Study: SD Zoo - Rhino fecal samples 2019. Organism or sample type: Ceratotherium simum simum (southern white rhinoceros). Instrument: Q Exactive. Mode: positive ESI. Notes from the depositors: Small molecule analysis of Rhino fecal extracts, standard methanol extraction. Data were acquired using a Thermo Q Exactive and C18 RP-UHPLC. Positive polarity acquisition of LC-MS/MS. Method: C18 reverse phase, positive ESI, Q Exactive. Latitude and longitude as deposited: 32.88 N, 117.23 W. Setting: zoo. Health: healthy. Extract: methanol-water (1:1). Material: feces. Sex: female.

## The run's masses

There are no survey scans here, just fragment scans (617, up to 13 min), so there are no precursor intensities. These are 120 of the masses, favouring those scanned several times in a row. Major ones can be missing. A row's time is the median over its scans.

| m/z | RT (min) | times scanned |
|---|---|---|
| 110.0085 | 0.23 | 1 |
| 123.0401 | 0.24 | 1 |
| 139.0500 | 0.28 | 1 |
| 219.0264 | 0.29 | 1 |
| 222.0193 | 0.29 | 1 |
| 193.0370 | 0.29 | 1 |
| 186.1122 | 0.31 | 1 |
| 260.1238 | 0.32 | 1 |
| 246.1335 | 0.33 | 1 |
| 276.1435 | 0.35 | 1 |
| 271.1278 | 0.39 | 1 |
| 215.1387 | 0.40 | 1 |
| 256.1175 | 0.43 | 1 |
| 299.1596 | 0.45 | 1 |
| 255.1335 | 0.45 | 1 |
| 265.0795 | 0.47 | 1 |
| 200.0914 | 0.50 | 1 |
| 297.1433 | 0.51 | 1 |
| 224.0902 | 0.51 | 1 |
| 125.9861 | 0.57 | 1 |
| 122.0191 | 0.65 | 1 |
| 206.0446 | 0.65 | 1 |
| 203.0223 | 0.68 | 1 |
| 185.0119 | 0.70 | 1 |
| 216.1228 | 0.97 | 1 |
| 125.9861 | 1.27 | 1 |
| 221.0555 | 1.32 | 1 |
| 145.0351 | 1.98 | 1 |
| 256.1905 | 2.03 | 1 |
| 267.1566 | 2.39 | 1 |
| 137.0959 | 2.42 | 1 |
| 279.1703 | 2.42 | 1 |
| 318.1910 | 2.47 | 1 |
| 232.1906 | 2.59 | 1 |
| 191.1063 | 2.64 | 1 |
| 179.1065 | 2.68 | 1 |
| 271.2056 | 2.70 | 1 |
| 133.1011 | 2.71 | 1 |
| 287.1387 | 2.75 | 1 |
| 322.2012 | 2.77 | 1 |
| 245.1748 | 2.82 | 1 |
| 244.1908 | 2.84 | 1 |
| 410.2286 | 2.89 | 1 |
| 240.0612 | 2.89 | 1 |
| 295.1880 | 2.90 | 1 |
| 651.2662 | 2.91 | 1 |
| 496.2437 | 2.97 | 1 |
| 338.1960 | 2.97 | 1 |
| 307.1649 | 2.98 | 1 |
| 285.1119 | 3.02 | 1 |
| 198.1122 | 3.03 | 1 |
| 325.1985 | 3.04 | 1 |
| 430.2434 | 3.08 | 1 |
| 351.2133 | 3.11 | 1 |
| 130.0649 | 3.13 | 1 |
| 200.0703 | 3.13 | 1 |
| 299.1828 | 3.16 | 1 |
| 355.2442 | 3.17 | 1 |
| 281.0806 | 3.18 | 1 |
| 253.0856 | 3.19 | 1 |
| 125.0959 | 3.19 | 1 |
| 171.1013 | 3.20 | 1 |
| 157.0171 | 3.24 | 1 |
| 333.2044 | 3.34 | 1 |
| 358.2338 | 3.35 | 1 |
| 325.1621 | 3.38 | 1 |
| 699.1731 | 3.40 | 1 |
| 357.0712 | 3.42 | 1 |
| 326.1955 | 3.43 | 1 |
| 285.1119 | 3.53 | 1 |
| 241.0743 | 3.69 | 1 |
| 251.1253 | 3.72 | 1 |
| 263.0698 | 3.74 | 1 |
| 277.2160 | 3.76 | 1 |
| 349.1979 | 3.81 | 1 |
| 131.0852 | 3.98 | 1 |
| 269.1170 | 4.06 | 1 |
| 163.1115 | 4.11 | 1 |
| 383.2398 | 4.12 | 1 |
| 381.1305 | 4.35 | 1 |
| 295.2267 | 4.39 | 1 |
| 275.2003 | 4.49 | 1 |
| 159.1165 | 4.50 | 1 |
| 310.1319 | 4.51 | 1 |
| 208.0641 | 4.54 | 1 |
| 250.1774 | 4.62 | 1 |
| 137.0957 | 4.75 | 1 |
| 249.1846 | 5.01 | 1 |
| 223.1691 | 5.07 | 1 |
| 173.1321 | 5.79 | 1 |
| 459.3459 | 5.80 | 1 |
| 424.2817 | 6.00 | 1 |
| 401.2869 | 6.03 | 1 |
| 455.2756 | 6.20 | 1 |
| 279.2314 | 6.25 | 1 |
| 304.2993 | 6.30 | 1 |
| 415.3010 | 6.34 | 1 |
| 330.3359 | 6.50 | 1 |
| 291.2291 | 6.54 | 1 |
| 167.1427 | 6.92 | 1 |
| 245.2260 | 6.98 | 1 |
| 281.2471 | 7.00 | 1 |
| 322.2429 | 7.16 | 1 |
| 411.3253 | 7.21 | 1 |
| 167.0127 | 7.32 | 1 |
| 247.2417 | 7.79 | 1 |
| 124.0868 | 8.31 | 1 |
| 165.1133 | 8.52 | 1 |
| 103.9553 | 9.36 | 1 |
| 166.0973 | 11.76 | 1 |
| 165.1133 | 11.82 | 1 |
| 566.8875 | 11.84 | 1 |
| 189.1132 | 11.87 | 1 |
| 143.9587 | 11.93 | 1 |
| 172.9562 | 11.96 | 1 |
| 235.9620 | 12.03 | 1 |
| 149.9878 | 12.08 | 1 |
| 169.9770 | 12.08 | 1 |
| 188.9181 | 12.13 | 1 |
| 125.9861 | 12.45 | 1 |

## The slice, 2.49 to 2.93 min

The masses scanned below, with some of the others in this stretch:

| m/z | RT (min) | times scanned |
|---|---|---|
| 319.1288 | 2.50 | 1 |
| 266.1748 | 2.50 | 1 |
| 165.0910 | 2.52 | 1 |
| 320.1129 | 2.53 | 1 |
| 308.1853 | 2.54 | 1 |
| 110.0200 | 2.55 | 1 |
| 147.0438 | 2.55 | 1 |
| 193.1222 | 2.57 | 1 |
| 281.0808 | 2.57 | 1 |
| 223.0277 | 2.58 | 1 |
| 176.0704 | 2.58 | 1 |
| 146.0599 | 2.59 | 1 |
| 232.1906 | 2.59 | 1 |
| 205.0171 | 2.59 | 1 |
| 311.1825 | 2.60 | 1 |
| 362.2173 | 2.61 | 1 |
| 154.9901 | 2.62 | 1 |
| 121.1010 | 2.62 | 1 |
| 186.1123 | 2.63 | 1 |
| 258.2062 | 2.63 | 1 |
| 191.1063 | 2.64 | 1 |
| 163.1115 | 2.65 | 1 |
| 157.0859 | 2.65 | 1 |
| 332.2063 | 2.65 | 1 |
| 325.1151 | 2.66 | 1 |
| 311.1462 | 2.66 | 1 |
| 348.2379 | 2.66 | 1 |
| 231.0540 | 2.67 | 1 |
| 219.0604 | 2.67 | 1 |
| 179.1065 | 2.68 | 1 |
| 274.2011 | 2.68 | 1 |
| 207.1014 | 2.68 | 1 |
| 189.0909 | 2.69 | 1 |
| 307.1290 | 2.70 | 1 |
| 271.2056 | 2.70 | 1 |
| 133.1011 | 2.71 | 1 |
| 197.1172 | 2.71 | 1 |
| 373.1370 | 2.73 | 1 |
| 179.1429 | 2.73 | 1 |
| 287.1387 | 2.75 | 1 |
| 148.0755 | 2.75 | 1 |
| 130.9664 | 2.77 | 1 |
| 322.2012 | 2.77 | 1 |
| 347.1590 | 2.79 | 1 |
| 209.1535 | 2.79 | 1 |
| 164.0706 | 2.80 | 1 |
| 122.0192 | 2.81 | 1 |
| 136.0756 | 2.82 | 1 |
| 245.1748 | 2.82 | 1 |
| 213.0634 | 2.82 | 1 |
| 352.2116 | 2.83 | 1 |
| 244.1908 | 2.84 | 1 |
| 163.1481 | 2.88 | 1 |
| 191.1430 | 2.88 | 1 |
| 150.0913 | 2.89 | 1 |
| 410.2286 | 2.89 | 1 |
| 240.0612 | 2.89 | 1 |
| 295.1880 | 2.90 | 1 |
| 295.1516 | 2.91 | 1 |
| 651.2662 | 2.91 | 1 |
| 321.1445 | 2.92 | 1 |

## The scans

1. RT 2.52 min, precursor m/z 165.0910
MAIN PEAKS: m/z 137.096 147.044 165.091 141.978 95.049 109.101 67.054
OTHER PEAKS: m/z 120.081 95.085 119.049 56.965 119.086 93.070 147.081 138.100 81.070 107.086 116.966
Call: Precursor loses CO to 137.096, CH2O2 to 119.086, C2H6O to 119.049. Small ions: 137.096 C9H13O+, 120.081 C8H10N+, 119.086 C9H11+, 109.101 C8H13+, 107.086 C8H11+, 95.085 C7H11+, 95.049 C6H7O+, 93.070 C7H9+, 81.070 C6H9+, 67.054 C5H7+. Commonly read as 120.081 (phenylalanine immonium), though other structures fit.

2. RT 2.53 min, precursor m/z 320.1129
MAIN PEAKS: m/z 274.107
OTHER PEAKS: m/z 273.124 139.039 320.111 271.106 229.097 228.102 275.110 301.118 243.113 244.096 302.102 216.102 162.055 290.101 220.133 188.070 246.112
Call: Likely formula C16H17NO6 ([M+H]+, ion C16H18NO6+). Confidence 0.81.
Peak formulas, by exact mass:
  139.039: C7H7O3+
  162.055: C9H8NO2+
  216.102: C13H14NO2+
  228.102: C14H14NO2+ loss of C2H4O4
  244.096: C14H14NO3+ loss of C2H4O3
  274.107: C15H16NO4+ loss of CH2O2
  302.102: C16H16NO5+ loss of H2O
  320.111: C16H18NO6+ (precursor)

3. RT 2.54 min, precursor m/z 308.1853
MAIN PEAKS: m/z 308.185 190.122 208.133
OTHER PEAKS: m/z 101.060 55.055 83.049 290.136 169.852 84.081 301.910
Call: Ion formula probably C17H26NO4+. Confidence 0.77.
Peak formulas, by exact mass:
  55.055: C4H7+
  83.049: C5H7O+
  84.081: C5H10N+
  101.060: C5H9O2+
  190.122: C12H16NO+
  208.133: C12H18NO2+
  308.185: C17H26NO4+ (precursor)

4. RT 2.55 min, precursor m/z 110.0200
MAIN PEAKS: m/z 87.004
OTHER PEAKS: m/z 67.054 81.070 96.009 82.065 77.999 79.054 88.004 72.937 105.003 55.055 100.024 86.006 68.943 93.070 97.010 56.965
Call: Likely inorganic or metal-containing ion. This scan alone may not settle the call. Confidence 0.90.

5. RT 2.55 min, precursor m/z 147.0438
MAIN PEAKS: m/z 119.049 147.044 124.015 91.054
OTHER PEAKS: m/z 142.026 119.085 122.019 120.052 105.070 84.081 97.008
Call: Composition C9H7O2+; not identified further. Confidence 1.00.
Peak formulas, by exact mass:
  91.054: C7H7+ loss of C2O2
  119.049: C8H7O+ loss of CO
  147.044: C9H7O2+ (precursor)

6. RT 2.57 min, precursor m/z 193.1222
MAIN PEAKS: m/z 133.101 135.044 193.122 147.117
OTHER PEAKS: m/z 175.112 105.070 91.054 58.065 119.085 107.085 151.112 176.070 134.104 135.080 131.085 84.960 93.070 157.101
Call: Composition C12H17O2+; not identified further. Confidence 1.00.
Peak formulas, by exact mass:
  91.054: C7H7+
  105.070: C8H9+ loss of C4H8O2
  107.085: C8H11+ loss of C4H6O2
  119.085: C9H11+ loss of C3H6O2
  131.085: C10H11+ loss of C2H6O2
  133.101: C10H13+ loss of C2H4O2
  135.044: C8H7O2+ loss of C4H10
  135.080: C9H11O+ loss of C3H6O
  147.117: C11H15+ loss of CH2O2
  151.112: C10H15O+ loss of C2H2O
  175.112: C12H15O+ loss of H2O
  193.122: C12H17O2+ (precursor)
Structure candidates for C12H16O2 [M+H]+, most likely first:
  0.22 CC(=O)OC1CC2CC1C1CC=CC21
  0.06 C=C(C)C1C=CC2(C)OC(=O)CC2C1
  0.72 something else

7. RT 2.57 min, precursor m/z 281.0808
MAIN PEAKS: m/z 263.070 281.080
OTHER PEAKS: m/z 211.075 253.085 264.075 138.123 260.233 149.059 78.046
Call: Likely formula C17H12O4 ([M+H]+, ion C17H13O4+). Confidence 0.98.
Peak formulas, by exact mass:
  211.075: C14H11O2+ loss of C3H2O2
  253.085: C16H13O3+ loss of CO
  263.070: C17H11O3+ loss of H2O
  281.080: C17H13O4+ (precursor)

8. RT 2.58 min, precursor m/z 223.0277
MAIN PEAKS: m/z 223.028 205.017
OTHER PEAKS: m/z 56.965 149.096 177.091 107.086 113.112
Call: Precursor loses H2O to 205.017.

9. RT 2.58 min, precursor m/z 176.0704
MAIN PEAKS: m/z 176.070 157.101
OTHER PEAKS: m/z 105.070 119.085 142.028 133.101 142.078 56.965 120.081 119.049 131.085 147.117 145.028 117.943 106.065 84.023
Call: Composition C10H10NO2+; not identified further. May be an in-source fragment.

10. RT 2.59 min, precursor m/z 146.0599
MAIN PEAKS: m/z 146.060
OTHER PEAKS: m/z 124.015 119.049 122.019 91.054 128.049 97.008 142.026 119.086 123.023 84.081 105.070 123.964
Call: Composition C9H8NO+; not identified further.

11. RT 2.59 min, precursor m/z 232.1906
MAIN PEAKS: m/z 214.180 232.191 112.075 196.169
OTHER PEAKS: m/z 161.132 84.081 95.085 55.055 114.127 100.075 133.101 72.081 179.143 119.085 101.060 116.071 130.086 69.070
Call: Likely formula C12H25NO3 ([M+H]+, ion C12H26NO3+). Confidence 0.95.
Peak formulas, by exact mass:
  55.055: C4H7+
  69.070: C5H9+
  72.081: C4H10N+
  84.081: C5H10N+
  95.085: C7H11+
  100.075: C5H10NO+
  101.060: C5H9O2+
  112.075: C6H10NO+
  114.127: C7H16N+
  116.071: C5H10NO2+
  119.085: C9H11+
  130.086: C6H12NO2+
  133.101: C10H13+
  161.132: C12H17+
  179.143: C12H19O+ loss of 2 H2O + NH3
  196.169: C12H22NO+ loss of 2 H2O
  214.180: C12H24NO2+ loss of H2O
  232.191: C12H26NO3+ (precursor)

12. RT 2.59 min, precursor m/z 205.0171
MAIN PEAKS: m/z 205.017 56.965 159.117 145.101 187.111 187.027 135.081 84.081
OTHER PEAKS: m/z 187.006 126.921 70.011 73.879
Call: Reads as calcium adduct ion (CaC9H9O3+). This scan alone may not settle the call. Confidence 0.85.

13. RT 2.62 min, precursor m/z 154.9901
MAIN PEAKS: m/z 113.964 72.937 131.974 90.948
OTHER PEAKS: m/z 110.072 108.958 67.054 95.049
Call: Likely inorganic or metal-containing ion. Confidence 0.80.

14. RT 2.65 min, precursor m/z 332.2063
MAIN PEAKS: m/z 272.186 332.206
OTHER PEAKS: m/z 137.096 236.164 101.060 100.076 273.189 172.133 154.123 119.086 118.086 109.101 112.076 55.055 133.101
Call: Likely formula C16H29NO6 ([M+H]+, ion C16H30NO6+). Confidence 0.79.
Peak formulas, by exact mass:
  100.076: C5H10NO+
  101.060: C5H9O2+
  137.096: C9H13O+
  154.123: C9H16NO+
  172.133: C9H18NO2+
  236.164: C14H22NO2+
  272.186: C14H26NO4+ loss of C2H4O2
  332.206: C16H30NO6+ (precursor)

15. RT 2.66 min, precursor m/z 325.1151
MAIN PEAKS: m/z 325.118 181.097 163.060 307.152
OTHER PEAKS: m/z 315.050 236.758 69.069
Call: Composition C16H18N2NaO4+; not identified further. Another ion of the same compound would help confirm this. Confidence 0.97.
Peak formulas, by exact mass:
  69.069: C5H9+
  181.097: C9H13N2O2+
  325.118: C16H18N2NaO4+ (precursor)

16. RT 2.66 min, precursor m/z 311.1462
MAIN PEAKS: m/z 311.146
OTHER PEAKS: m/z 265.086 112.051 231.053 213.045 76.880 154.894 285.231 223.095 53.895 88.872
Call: Ion formula probably C14H24NaO6+. This scan alone may not settle the call.

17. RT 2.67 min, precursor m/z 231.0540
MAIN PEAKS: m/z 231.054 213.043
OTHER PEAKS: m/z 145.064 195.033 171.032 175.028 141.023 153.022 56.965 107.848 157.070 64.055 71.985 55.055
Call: Likely metal adduct ion. Confidence 0.95.

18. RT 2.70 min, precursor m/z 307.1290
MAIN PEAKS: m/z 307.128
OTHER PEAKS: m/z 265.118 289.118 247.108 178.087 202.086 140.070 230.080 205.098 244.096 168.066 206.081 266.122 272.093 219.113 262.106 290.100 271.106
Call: Likely formula C15H18N2O5 ([M+H]+, ion C15H19N2O5+). Confidence 0.88.
Peak formulas, by exact mass:
  140.070: C7H10NO2+
  168.066: C8H10NO3+
  178.087: C10H12NO2+
  202.086: C12H12NO2+
  205.098: C11H13N2O2+
  206.081: C11H12NO3+
  219.113: C12H15N2O2+ loss of C3H4O3
  244.096: C14H14NO3+ loss of CH5NO2
  247.108: C13H15N2O3+ loss of C2H4O2
  265.118: C13H17N2O4+ loss of C2H2O
  289.118: C15H17N2O4+ loss of H2O
  307.128: C15H19N2O5+ (precursor)

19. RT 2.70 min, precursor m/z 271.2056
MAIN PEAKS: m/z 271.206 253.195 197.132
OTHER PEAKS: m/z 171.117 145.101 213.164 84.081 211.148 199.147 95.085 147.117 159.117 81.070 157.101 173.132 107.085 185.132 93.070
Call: Formula only (level 4): ion C19H27O+; adduct uncertain.
Peak formulas, by exact mass:
  81.070: C6H9+
  93.070: C7H9+
  95.085: C7H11+
  107.085: C8H11+
  145.101: C11H13+
  147.117: C11H15+
  157.101: C12H13+
  159.117: C12H15+
  171.117: C13H15+
  173.132: C13H17+ loss of C6H10O
  185.132: C14H17+ loss of C5H10O
  197.132: C15H17+ loss of C4H10O
  199.147: C15H19+ loss of C4H8O
  211.148: C16H19+ loss of C3H8O
  213.164: C16H21+ loss of C3H6O
  253.195: C19H25+ loss of H2O
  271.206: C19H27O+ (precursor)

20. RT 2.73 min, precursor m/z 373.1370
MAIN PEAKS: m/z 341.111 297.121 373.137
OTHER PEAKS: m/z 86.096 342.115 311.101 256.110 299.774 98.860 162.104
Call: Likely formula C17H22N2O6 ([M+Na]+, ion C17H22N2NaO6+). Another ion of the same compound would help confirm this. Confidence 0.72.
Peak formulas, by exact mass:
  86.096: C5H12N+
  297.121: C15H18N2NaO3+ loss of C2H4O3
  311.101: C15H16N2NaO4+ loss of C2H6O2
  341.111: C16H18N2NaO5+ loss of CH4O
  373.137: C17H22N2NaO6+ (precursor)

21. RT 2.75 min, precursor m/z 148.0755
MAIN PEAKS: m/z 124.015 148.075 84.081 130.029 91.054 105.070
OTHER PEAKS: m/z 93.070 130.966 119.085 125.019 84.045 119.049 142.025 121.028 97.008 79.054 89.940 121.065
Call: Ion formula probably C9H10NO+.

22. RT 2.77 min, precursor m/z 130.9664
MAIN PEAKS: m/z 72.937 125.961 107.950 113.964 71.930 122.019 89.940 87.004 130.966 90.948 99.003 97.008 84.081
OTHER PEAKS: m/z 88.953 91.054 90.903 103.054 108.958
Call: Reads as iron adduct ion (FeC2H5NO2+). Confidence 0.97.

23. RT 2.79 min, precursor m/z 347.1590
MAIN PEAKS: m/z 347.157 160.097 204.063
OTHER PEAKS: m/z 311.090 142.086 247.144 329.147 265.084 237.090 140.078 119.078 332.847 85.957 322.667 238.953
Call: Small ions: 160.097 C7H14NO3+, 142.086 C7H12NO2+.

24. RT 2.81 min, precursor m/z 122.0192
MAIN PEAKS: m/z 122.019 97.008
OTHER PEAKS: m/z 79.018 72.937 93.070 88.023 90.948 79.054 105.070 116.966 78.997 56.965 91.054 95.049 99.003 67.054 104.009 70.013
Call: Precursor loses H2O to 104.009.

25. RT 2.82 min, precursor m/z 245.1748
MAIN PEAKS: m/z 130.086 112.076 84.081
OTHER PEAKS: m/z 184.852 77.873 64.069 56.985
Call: Small ions: 84.081 C5H10N+. Commonly read as 84.081 (lysine or pipecolate immonium), though other structures fit.

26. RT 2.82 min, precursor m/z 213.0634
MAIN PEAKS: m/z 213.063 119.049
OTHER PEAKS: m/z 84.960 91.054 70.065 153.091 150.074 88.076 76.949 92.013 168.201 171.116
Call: Composition C10H10N2NaO2+; not identified further. Another ion of the same compound would help confirm this.

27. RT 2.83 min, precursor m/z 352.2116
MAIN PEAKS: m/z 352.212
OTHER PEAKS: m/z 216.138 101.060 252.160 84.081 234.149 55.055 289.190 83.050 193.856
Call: Ion formula probably C19H30NO5+. This scan alone may not settle the call. Confidence 0.69.
Peak formulas, by exact mass:
  55.055: C4H7+
  83.050: C5H7O+
  84.081: C5H10N+
  101.060: C5H9O2+
  216.138: C14H18NO+
  234.149: C14H20NO2+
  252.160: C14H22NO3+
  352.212: C19H30NO5+ (precursor)

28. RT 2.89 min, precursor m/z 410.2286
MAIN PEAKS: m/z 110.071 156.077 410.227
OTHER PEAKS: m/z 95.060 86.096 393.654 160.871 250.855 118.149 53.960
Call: Ion formula probably C20H32N3O6+. Confidence 0.60. Likely class: Carboxylic acids and derivatives.
Peak formulas, by exact mass:
  86.096: C5H12N+
  95.060: C5H7N2+
  110.071: C5H8N3+
  156.077: C6H10N3O2+
  410.227: C20H32N3O6+ (precursor)

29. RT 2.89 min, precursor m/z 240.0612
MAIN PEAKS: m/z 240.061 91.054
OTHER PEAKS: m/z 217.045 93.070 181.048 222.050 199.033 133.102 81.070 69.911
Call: Precursor loses H2O to 222.050. Small ions: 91.054 C7H7+. Commonly read as 91.054 (benzyl or tropylium), though other structures fit.

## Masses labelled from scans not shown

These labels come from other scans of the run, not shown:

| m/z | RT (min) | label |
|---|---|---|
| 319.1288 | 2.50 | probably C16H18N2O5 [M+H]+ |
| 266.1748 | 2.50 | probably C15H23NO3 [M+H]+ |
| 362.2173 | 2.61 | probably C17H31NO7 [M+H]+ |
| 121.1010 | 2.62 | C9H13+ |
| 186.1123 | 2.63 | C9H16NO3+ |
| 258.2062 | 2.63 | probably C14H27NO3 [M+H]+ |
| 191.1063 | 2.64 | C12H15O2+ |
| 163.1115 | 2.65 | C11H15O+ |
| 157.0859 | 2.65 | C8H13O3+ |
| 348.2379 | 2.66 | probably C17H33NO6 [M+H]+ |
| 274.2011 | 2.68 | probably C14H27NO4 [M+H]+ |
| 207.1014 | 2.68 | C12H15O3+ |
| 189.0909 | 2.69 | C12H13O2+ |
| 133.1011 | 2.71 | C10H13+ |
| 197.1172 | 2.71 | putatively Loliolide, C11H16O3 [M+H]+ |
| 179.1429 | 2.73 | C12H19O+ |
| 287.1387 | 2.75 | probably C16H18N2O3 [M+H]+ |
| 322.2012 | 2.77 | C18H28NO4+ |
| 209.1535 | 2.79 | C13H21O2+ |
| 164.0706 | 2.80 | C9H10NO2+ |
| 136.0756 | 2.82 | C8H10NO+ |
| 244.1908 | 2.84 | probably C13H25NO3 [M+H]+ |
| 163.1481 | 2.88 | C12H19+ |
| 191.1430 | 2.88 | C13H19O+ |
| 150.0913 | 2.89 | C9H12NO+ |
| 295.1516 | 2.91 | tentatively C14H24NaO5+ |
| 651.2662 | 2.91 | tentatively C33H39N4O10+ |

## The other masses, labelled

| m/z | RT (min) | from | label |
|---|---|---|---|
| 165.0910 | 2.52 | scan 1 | unknown |
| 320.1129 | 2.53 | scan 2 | probably C16H17NO6 [M+H]+ |
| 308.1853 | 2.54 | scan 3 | tentatively C17H26NO4+ |
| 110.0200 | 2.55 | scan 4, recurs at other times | probably an inorganic or metal-containing ion (perhaps background, or a peak's tail) |
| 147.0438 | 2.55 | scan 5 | C9H7O2+ |
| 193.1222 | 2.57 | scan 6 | C12H17O2+ |
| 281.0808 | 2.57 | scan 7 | probably C17H12O4 [M+H]+ |
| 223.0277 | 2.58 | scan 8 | unknown |
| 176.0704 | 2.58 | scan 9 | probably C10H10NO2+ |
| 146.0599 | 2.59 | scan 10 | probably C9H8NO+ |
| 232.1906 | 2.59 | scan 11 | probably C12H25NO3 [M+H]+ |
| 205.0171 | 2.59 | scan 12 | probably a calcium adduct ion |
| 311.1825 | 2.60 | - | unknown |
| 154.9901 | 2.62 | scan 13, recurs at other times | probably an inorganic or metal-containing ion (perhaps background, or a peak's tail) |
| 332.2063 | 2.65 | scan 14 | probably C16H29NO6 [M+H]+ |
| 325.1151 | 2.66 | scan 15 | probably C16H18N2NaO4+ |
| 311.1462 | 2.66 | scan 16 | tentatively C14H24NaO6+ |
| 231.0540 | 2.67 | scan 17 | probably a metal adduct ion |
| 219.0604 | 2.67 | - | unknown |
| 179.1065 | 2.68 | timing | probably [M+H-H2O]+ of the molecule that gives 197.1172 (putatively Loliolide) |
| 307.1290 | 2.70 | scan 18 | probably C15H18N2O5 [M+H]+ |
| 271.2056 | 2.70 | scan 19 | C19H27O+ |
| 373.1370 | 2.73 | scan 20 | probably C17H22N2O6 [M+Na]+ |
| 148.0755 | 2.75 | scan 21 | tentatively C9H10NO+ |
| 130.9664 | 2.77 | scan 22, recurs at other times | probably an iron adduct ion (perhaps background, or a peak's tail) |
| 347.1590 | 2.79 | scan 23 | unknown |
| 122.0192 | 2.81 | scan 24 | unknown |
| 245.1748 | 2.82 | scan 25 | unknown |
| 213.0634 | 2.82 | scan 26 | probably C10H10N2NaO2+ |
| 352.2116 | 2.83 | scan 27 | tentatively C19H30NO5+ |
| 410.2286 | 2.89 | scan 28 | tentatively C20H32N3O6+ |
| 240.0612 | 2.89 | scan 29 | unknown |
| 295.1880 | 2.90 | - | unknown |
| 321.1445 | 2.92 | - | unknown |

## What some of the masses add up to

- At 2.71 min, 2 masses probably come from one molecule, putatively Loliolide (C11H16O3): 197.1172 [M+H]+ and 179.1065 [M+H-H2O]+.